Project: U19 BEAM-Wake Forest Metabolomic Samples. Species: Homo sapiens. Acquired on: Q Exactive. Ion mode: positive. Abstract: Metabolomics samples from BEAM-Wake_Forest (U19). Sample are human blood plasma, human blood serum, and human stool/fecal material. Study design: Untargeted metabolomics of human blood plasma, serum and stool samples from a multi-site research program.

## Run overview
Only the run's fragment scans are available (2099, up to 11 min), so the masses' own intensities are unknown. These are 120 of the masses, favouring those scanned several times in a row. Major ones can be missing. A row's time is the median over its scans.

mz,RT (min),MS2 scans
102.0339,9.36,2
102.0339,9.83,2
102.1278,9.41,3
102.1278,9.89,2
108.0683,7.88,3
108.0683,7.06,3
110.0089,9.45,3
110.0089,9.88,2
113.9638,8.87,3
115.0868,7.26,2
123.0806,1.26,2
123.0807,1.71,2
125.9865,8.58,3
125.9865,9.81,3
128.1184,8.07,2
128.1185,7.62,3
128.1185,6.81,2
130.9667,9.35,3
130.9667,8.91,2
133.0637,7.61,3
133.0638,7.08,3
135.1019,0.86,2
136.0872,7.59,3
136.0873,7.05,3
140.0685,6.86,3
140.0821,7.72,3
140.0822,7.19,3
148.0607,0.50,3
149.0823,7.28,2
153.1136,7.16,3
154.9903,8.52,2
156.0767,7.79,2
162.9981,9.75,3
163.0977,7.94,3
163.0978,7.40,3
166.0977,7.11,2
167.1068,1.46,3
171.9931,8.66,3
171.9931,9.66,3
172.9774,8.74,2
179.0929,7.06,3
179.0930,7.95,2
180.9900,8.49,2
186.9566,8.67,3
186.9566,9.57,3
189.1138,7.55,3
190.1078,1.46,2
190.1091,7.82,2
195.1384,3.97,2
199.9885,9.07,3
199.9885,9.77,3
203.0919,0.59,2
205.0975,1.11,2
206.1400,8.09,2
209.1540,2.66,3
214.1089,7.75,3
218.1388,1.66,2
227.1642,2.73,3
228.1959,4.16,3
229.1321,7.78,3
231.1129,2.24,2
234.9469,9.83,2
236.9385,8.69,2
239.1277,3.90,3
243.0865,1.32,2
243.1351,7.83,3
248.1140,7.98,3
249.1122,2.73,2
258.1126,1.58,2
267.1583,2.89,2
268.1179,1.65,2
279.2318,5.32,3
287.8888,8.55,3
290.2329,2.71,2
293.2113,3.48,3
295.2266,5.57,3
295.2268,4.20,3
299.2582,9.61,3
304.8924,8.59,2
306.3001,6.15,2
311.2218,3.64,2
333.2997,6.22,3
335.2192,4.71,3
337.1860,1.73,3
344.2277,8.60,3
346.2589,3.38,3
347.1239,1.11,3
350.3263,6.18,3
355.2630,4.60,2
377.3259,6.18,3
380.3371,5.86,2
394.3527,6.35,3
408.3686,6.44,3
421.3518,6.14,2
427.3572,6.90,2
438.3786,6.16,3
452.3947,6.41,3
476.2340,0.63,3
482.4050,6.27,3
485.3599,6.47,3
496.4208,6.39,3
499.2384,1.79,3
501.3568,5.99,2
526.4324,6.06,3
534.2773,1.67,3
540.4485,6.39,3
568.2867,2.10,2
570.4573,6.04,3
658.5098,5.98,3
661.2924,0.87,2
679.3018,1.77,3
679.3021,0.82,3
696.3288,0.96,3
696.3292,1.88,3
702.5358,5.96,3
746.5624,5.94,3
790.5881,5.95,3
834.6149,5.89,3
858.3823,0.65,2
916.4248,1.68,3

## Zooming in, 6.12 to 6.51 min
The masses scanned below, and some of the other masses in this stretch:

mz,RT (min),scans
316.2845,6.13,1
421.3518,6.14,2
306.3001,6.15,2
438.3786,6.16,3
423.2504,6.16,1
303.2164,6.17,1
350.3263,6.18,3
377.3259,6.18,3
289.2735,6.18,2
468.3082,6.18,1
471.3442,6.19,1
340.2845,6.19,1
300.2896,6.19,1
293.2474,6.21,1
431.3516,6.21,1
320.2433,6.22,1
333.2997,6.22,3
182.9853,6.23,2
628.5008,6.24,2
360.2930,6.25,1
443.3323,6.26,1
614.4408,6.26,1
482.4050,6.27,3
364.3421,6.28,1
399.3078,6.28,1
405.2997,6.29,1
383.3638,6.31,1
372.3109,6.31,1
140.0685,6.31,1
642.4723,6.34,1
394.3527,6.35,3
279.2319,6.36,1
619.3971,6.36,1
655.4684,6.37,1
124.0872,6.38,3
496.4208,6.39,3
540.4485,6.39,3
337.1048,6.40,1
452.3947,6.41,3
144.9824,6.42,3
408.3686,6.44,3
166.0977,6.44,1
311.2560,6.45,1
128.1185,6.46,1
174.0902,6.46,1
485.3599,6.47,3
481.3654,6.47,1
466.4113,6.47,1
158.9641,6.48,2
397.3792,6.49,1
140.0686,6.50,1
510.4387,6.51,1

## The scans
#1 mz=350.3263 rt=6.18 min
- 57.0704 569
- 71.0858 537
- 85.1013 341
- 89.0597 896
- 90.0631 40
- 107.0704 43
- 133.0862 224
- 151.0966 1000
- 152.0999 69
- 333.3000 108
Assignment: [M+NH4]+ of C19H40O4; a weak lead is 2-[2-(2-tridecoxyethoxy)ethoxy]ethanol, CCCCCCCCCCCCCOCCOCCOCCO or something close to it. Class: Organooxygen compounds.
Annotated peaks:
- 333.3000 = C19H41O4+ (NH3 lost)
- 151.0966 = C6H15O4+
- 107.0704 = C4H11O3+
- 85.1013 = C6H13+
- 71.0858 = C5H11+
- 57.0704 = C4H9+

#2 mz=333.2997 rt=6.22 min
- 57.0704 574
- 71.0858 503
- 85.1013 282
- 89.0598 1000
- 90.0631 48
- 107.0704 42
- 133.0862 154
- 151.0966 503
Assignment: Appears at about the same time as scan 1, and the two masses fit one molecule, C19H40O4, as [M+NH4]+ there and [M+H]+ here. [M+H]+ of C19H40O4; a weak lead is 2-[2-(2-tridecoxyethoxy)ethoxy]ethanol, CCCCCCCCCCCCCOCCOCCOCCO or something close to it. Class: Organooxygen compounds.
Annotated peaks:
- 151.0966 = C6H15O4+
- 107.0704 = C4H11O3+
- 85.1013 = C6H13+
- 71.0858 = C5H11+
- 57.0704 = C4H9+

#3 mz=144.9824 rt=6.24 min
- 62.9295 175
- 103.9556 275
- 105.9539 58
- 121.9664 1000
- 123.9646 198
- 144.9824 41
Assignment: Likely inorganic or metal-containing ion.

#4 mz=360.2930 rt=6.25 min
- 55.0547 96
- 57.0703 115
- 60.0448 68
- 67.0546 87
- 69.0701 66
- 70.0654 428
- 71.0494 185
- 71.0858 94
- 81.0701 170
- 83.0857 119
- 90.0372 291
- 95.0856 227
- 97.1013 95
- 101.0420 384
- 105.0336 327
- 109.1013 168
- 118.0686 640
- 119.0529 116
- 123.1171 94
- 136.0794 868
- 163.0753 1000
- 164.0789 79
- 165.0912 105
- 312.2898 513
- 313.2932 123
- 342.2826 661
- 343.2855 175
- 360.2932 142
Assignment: Likely formula C20H41NO2S ([M+H]+, ion C20H42NO2S+).
Annotated peaks:
- 360.2932 = C20H42NO2S+ precursor
- 342.2826 = C20H40NOS+ (H2O lost)
- 312.2898 = C19H38NO2+ (CH4S lost)
- 136.0794 = C5H14NOS+
- 123.1171 = C9H15+
- 119.0529 = C5H11OS+
- 118.0686 = C5H12NS+
- 109.1013 = C8H13+
- 101.0420 = C5H9S+
- 97.1013 = C7H13+
- 95.0856 = C7H11+
- 90.0372 = C3H8NS+
- 83.0857 = C6H11+
- 81.0701 = C6H9+
- 71.0858 = C5H11+
- 71.0494 = C4H7O+
- 70.0654 = C4H8N+
- 69.0701 = C5H9+
- 67.0546 = C5H7+
- 60.0448 = C2H6NO+
- 57.0703 = C4H9+
- 55.0547 = C4H7+

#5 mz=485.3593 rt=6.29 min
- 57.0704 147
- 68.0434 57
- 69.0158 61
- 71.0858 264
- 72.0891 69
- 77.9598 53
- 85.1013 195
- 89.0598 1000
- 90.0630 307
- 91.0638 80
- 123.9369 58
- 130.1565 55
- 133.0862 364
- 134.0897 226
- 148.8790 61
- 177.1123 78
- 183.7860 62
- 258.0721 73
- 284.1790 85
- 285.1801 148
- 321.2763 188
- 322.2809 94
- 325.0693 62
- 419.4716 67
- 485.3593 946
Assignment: Likely formula C29H50O4 ([M+Na]+, ion C29H50NaO4+). Class: Prenol lipids. Another ion of the same compound would help confirm this.
Annotated peaks:
- 485.3593 = C29H50NaO4+ precursor
- 321.2763 = C19H38NaO2+
- 85.1013 = C6H13+
- 71.0858 = C5H11+
- 57.0704 = C4H9+

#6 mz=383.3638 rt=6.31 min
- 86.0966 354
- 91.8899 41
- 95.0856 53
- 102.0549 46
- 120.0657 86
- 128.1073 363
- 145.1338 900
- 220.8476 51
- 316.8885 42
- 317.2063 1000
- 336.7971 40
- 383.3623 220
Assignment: Likely formula C23H46N2O2 ([M+H]+, ion C23H47N2O2+).
Annotated peaks:
- 383.3623 = C23H47N2O2+ precursor
- 145.1338 = C7H17N2O+
- 128.1073 = C7H14NO+
- 102.0549 = C4H8NO2+
- 95.0856 = C7H11+
- 86.0966 = C5H12N+
Ranked candidates for C23H46N2O2 [M+H]+:
- CCCCCCCCCCCCCCCC(=O)NCCCCCNC(C)=O (in silico): 0.19
- none of these: 0.81

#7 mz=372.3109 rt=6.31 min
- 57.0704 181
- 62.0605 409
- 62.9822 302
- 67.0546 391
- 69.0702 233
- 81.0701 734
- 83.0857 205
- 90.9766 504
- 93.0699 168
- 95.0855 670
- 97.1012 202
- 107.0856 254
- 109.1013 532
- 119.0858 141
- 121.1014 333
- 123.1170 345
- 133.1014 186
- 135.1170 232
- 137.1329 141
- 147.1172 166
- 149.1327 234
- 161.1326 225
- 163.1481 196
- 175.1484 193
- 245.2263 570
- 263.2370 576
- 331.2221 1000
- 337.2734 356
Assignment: The ion is C21H42NO4+.
Annotated peaks:
- 337.2734 = C21H37O3+ (H2O + NH3 lost)
- 263.2370 = C18H31O+
- 245.2263 = C18H29+
- 175.1484 = C13H19+
- 163.1481 = C12H19+
- 161.1326 = C12H17+
- 149.1327 = C11H17+
- 147.1172 = C11H15+
- 137.1329 = C10H17+
- 135.1170 = C10H15+
- 133.1014 = C10H13+
- 123.1170 = C9H15+
- 121.1014 = C9H13+
- 119.0858 = C9H11+
- 109.1013 = C8H13+
- 107.0856 = C8H11+
- 97.1012 = C7H13+
- 95.0855 = C7H11+
- 93.0699 = C7H9+
- 83.0857 = C6H11+
- 81.0701 = C6H9+
- 69.0702 = C5H9+
- 67.0546 = C5H7+
- 57.0704 = C4H9+

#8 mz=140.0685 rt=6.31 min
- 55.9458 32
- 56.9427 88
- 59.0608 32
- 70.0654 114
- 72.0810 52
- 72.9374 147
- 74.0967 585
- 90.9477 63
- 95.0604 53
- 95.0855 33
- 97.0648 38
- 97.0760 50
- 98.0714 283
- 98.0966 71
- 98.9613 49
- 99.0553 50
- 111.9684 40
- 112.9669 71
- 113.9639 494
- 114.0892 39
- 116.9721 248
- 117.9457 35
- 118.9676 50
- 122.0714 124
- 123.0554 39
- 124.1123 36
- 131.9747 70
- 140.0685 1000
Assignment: By mass alone: 99.0553 C4H7N2O+, 98.0714 C4H8N3+, 95.0604 C5H7N2+, 72.0810 C4H10N+, 70.0654 C4H8N+, 59.0608 C2H7N2+.

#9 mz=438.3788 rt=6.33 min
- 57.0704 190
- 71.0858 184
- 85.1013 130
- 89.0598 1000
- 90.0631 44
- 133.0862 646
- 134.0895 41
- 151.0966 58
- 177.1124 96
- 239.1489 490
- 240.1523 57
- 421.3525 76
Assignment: Likely formula C23H48O6 ([M+NH4]+, ion C23H52NO6+). Class: Organooxygen compounds.
Annotated peaks:
- 421.3525 = C23H49O6+ (NH3 lost)
- 239.1489 = C10H23O6+
- 151.0966 = C6H15O4+
- 85.1013 = C6H13+
- 71.0858 = C5H11+
- 57.0704 = C4H9+
Ranked candidates for C23H48O6 [M+NH4]+:
- 2-[2-[2-[2-(2-tridecoxyethoxy)ethoxy]ethoxy]ethoxy]ethanol, CCCCCCCCCCCCCOCCOCCOCCOCCOCCO: 0.13
- CCCCCCCCCCCC(C)OCCOCCOCCOCCOCCO (in silico): 0.08
- CCCCCCCC(CCCCC)OCCOCCOCCOCCOCCO: 0.03
- none of these: 0.76

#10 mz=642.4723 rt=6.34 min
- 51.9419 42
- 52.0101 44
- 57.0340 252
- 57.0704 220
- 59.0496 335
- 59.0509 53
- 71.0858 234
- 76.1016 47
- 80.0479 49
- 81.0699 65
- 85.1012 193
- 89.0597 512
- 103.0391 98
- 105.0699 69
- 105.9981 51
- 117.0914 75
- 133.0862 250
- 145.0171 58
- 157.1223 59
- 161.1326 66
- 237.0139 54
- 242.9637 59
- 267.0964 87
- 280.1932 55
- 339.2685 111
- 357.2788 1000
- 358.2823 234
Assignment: Best ion formula, uncertain: C39H64NO6+.
Annotated peaks:
- 357.2788 = C24H37O2+
- 339.2685 = C24H35O+
- 161.1326 = C12H17+
- 157.1223 = C9H17O2+
- 117.0914 = C6H13O2+
- 105.0699 = C8H9+
- 103.0391 = C4H7O3+
- 85.1012 = C6H13+
- 81.0699 = C6H9+
- 71.0858 = C5H11+
- 59.0496 = C3H7O+
- 57.0704 = C4H9+
- 57.0340 = C3H5O+
Ranked candidates for C39H60O6 [M+NH4]+:
- CCCCCCCCCCCC(=O)OC(OC(=O)CCCCCCCCCCC)C(C)(c1ccc(O)cc1)c1ccc(O)cc1: 0.10
- none of these: 0.90

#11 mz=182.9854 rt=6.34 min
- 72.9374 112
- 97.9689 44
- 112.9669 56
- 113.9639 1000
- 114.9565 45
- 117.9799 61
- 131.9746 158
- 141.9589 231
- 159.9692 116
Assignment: Likely inorganic or metal-containing ion.

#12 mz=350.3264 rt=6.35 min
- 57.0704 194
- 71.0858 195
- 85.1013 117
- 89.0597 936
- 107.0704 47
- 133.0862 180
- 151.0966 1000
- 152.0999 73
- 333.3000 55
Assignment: [M+NH4]+ of C19H40O4; a weak lead is 2-[2-(2-tridecoxyethoxy)ethoxy]ethanol, CCCCCCCCCCCCCOCCOCCOCCO or something close to it. Class: Organooxygen compounds.
Annotated peaks:
- 333.3000 = C19H41O4+ (NH3 lost)
- 151.0966 = C6H15O4+
- 107.0704 = C4H11O3+
- 85.1013 = C6H13+
- 71.0858 = C5H11+
- 57.0704 = C4H9+

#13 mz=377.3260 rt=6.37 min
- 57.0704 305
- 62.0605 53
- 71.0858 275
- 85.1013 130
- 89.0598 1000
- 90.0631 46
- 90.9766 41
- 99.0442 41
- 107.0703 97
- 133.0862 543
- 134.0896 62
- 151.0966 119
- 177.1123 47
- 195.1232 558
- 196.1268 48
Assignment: [M+H]+ of C21H44O5; a weak lead is 2-[2-[2-(2-tridecoxyethoxy)ethoxy]ethoxy]ethanol, CCCCCCCCCCCCCOCCOCCOCCOCCO or something close to it. Class: Organooxygen compounds.
Annotated peaks:
- 195.1232 = C8H19O5+
- 151.0966 = C6H15O4+
- 107.0703 = C4H11O3+
- 99.0442 = C5H7O2+
- 85.1013 = C6H13+
- 71.0858 = C5H11+
- 57.0704 = C4H9+

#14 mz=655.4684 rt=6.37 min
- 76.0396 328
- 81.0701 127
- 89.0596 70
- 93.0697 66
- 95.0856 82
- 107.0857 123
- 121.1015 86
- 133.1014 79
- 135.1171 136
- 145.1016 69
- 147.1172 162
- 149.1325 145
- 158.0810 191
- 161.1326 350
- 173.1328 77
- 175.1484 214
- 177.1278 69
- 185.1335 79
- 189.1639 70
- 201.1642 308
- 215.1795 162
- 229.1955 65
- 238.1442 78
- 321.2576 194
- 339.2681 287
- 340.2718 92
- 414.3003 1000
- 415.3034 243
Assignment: Likely formula C39H59NO6 ([M+NH4]+, ion C39H63N2O6+). Class: Steroids and steroid derivatives.
Annotated peaks:
- 414.3003 = C26H40NO3+
- 339.2681 = C24H35O+
- 321.2576 = C24H33+
- 238.1442 = C13H20NO3+
- 229.1955 = C17H25+
- 215.1795 = C16H23+
- 201.1642 = C15H21+
- 189.1639 = C14H21+
- 185.1335 = C14H17+
- 177.1278 = C12H17O+
- 175.1484 = C13H19+
- 173.1328 = C13H17+
- 161.1326 = C12H17+
- 158.0810 = C7H12NO3+
- 149.1325 = C11H17+
- 147.1172 = C11H15+
- 145.1016 = C11H13+
- 135.1171 = C10H15+
- 133.1014 = C10H13+
- 121.1015 = C9H13+
- 107.0857 = C8H11+
- 95.0856 = C7H11+
- 93.0697 = C7H9+
- 81.0701 = C6H9+
- 76.0396 = C2H6NO2+
Ranked candidates for C39H59NO6 [M+NH4]+:
- CC(C)Cc1ccc(C(C)C(=O)OC2CCC3(C)C(C2)CC(O)C2C3CCC3(C)C(C(C)CCC(=O)NCC(=O)O)CCC23)cc1 (in silico): 0.10
- CC(C)Cc1ccc(C(C)C(=O)OC2CC3CC(O)CCC3(C)C3CCC4(C)C(C(C)CCC(=O)NCC(=O)O)CCC4C23)cc1 (in silico): 0.04
- none of these: 0.86

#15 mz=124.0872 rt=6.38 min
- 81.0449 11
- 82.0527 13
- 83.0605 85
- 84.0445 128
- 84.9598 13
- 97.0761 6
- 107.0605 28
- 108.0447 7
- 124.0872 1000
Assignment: The ion is C6H10N3+.

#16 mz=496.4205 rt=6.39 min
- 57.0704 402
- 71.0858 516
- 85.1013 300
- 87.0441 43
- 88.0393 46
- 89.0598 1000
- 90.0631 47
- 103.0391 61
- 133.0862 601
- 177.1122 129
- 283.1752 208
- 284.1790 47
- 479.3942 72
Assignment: [M+NH4]+ of C26H54O7; a weak lead is 3,6,9,12,15,18-Hexaoxadotriacontan-1-ol, CCCCCCCCCCCCCCOCCOCCOCCOCCOCCOCCO or something close to it. Class: Organooxygen compounds.
Annotated peaks:
- 479.3942 = C26H55O7+ (NH3 lost)
- 283.1752 = C12H27O7+
- 103.0391 = C4H7O3+
- 87.0441 = C4H7O2+
- 85.1013 = C6H13+
- 71.0858 = C5H11+
- 57.0704 = C4H9+

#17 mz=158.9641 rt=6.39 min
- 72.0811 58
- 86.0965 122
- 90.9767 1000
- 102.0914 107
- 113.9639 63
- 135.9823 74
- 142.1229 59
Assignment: No confident match or formula.

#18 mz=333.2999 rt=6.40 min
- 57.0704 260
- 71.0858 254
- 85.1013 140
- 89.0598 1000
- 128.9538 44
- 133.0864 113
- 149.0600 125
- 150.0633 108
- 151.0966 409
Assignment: This mass peaks at the same time as that of scan 1, and together they fit one molecule, C19H40O4, as [M+NH4]+ there and [M+H]+ here. [M+H]+ of C19H40O4; a weak lead is 2-[2-(2-tridecoxyethoxy)ethoxy]ethanol, CCCCCCCCCCCCCOCCOCCOCCO or something close to it. Class: Organooxygen compounds.
Annotated peaks:
- 151.0966 = C6H15O4+
- 85.1013 = C6H13+
- 71.0858 = C5H11+
- 57.0704 = C4H9+

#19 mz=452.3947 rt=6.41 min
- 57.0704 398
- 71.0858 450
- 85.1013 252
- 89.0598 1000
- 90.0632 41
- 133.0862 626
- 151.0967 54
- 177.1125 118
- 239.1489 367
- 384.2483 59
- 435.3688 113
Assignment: [M+NH4]+ of C24H50O6; a weak lead is CCCCCCCCCCCCCCOCCOCCOCCOCCOCCO or something close to it. Class: Organooxygen compounds.
Annotated peaks:
- 435.3688 = C24H51O6+ (NH3 lost)
- 239.1489 = C10H23O6+
- 151.0967 = C6H15O4+
- 85.1013 = C6H13+
- 71.0858 = C5H11+
- 57.0704 = C4H9+

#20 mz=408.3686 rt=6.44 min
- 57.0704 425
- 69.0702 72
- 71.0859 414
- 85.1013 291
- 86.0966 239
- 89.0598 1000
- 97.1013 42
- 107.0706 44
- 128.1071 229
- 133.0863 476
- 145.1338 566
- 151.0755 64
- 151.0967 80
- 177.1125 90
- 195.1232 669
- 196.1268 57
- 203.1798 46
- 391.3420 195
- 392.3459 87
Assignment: Best ion formula, uncertain: C22H50NO5+. Class: Organooxygen compounds.
Annotated peaks:
- 391.3420 = C22H47O5+ (NH3 lost)
- 203.1798 = C15H23+
- 195.1232 = C8H19O5+
- 151.0967 = C6H15O4+
- 107.0706 = C4H11O3+
- 97.1013 = C7H13+
- 85.1013 = C6H13+
- 71.0859 = C5H11+
- 69.0702 = C5H9+
- 57.0704 = C4H9+

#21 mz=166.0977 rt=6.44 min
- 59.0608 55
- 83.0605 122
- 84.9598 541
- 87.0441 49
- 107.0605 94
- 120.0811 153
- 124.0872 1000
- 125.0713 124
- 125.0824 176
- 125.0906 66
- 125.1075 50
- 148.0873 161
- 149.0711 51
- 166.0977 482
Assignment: Likely formula C8H11N3O ([M+H]+, ion C8H12N3O+).
Annotated peaks:
- 166.0977 = C8H12N3O+ precursor
- 149.0711 = C8H9N2O+ (NH3 lost)
- 148.0873 = C8H10N3+ (H2O lost)
- 125.0713 = C6H9N2O+ (C2H3N lost)
- 124.0872 = C6H10N3+ (C2H2O lost)
- 107.0605 = C6H7N2+ (C2H5NO lost)
- 83.0605 = C4H7N2+ (C4H5NO lost)
- 59.0608 = C2H7N2+
Ranked candidates for C8H11N3O [M+H]+:
- N-(2,4-diaminophenyl)acetamide, CC(=O)Nc1ccc(N)cc1N: 0.08
- CC(=O)Nc1cnc(C)nc1C (in silico): 0.05
- N-(2,5-dimethylpyrimidin-4-yl)acetamide, CC(=O)Nc1nc(C)ncc1C (in silico): 0.03
- none of these: 0.84

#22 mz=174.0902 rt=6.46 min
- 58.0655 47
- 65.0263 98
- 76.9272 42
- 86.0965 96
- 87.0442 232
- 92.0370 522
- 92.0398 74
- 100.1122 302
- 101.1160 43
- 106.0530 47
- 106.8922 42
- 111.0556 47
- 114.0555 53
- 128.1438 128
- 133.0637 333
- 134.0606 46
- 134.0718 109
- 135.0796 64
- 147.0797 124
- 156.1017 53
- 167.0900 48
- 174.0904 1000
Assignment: Neutral losses: HCN to 147.0797. By mass alone: 100.1122 C6H14N+, 86.0965 C5H12N+, 58.0655 C3H8N+.

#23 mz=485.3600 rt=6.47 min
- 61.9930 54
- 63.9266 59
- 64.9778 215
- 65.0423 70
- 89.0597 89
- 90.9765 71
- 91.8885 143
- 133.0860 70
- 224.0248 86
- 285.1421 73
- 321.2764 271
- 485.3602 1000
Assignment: The ion is C29H50NaO4+. Another ion of the same compound would help confirm this.

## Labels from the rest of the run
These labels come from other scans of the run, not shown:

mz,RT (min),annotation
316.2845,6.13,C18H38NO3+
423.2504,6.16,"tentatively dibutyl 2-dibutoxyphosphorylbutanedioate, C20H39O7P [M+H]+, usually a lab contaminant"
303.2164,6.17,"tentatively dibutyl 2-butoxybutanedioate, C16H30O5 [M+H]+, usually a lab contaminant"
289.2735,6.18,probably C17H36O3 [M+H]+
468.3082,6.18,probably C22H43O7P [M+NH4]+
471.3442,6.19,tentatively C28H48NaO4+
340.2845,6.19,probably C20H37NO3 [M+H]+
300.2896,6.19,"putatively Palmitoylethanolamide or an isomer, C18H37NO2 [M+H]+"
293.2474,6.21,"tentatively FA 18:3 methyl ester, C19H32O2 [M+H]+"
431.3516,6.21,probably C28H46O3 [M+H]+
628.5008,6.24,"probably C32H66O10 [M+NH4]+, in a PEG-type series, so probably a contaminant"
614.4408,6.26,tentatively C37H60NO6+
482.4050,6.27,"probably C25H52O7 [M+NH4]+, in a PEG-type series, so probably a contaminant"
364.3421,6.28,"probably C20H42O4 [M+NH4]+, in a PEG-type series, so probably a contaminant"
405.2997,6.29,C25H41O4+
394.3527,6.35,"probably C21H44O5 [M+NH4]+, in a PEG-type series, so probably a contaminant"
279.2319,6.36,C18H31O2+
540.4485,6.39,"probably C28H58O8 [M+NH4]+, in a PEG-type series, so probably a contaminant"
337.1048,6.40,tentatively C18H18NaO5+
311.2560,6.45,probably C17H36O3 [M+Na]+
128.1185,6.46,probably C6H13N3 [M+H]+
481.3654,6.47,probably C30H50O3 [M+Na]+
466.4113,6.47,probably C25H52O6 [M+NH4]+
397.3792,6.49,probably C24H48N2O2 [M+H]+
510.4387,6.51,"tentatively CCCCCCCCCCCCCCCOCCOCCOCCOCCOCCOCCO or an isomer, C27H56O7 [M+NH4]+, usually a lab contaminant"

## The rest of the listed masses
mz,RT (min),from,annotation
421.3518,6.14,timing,"probably [M+H]+ of the molecule that gives 438.3786 (C23H48O6), in a PEG-type series, so probably a contaminant"
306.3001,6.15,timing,probably [M+NH4]+ of the molecule that gives 289.2735 (C17H36O3)
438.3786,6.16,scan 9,"probably C23H48O6 [M+NH4]+, in a PEG-type series, so probably a contaminant"
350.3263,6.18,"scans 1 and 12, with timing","probably [M+NH4]+ of the molecule that gives 333.2997 (tentatively 2-[2-(2-tridecoxyethoxy)ethoxy]ethanol or an isomer), usually a lab contaminant"
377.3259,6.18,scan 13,"tentatively 2-[2-[2-(2-tridecoxyethoxy)ethoxy]ethoxy]ethanol or an isomer, C21H44O5 [M+H]+, usually a lab contaminant"
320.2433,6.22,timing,"probably [M+NH4]+ of the molecule that gives 303.2164 (tentatively dibutyl 2-butoxybutanedioate), usually a lab contaminant"
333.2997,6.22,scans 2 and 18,"tentatively 2-[2-(2-tridecoxyethoxy)ethoxy]ethanol or an isomer, C19H40O4 [M+H]+, usually a lab contaminant"
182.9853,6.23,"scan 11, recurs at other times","probably an inorganic or metal-containing ion (perhaps background, or a peak's tail)"
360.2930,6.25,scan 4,probably C20H41NO2S [M+H]+
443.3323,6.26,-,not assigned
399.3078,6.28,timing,"probably [M+Na]+ of the molecule that gives 394.3527 (C21H44O5), in a PEG-type series, so probably a contaminant"
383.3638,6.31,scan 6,probably C23H46N2O2 [M+H]+
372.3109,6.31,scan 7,C21H42NO4+
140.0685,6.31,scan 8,not assigned
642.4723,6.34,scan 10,tentatively C39H64NO6+
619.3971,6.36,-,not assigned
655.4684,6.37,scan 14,probably C39H59NO6 [M+NH4]+
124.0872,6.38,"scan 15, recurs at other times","probably C6H10N3+ (perhaps background, or a peak's tail)"
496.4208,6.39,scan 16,"tentatively 3,6,9,12,15,18-Hexaoxadotriacontan-1-ol or an isomer, C26H54O7 [M+NH4]+, usually a lab contaminant"
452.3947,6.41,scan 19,"tentatively CCCCCCCCCCCCCCOCCOCCOCCOCCOCCO or an isomer, C24H50O6 [M+NH4]+, usually a lab contaminant"
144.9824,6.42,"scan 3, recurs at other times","probably an inorganic or metal-containing ion (perhaps background, or a peak's tail)"
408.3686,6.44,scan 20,"tentatively C22H50NO5+, in a PEG-type series, so probably a contaminant"
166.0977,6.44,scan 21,probably C8H11N3O [M+H]+
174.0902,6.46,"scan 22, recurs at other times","not assigned (perhaps background, or a peak's tail)"
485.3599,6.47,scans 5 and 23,probably C29H50O4 [M+Na]+
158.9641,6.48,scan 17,not assigned
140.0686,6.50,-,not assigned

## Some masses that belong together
- At 6.16 min, 2 masses probably come from one molecule, C23H48O6, in a PEG-type series, so probably a contaminant: 438.3786 [M+NH4]+ and 421.3518 [M+H]+.
- At 6.17 min, 2 masses probably come from one molecule, tentatively dibutyl 2-butoxybutanedioate (C16H30O5), usually a lab contaminant: 303.2164 [M+H]+ and 320.2433 [M+NH4]+.
- At 6.18 min, 2 masses probably come from one molecule, C17H36O3: 289.2735 [M+H]+ and 306.3001 [M+NH4]+.
- At 6.22 min, 2 masses probably come from one molecule, tentatively 2-[2-(2-tridecoxyethoxy)ethoxy]ethanol or an isomer (C19H40O4), usually a lab contaminant: 333.2997 [M+H]+ and 350.3263 [M+NH4]+.
- At 6.35 min, 2 masses probably come from one molecule, C21H44O5, in a PEG-type series, so probably a contaminant: 394.3527 [M+NH4]+ and 399.3078 [M+Na]+.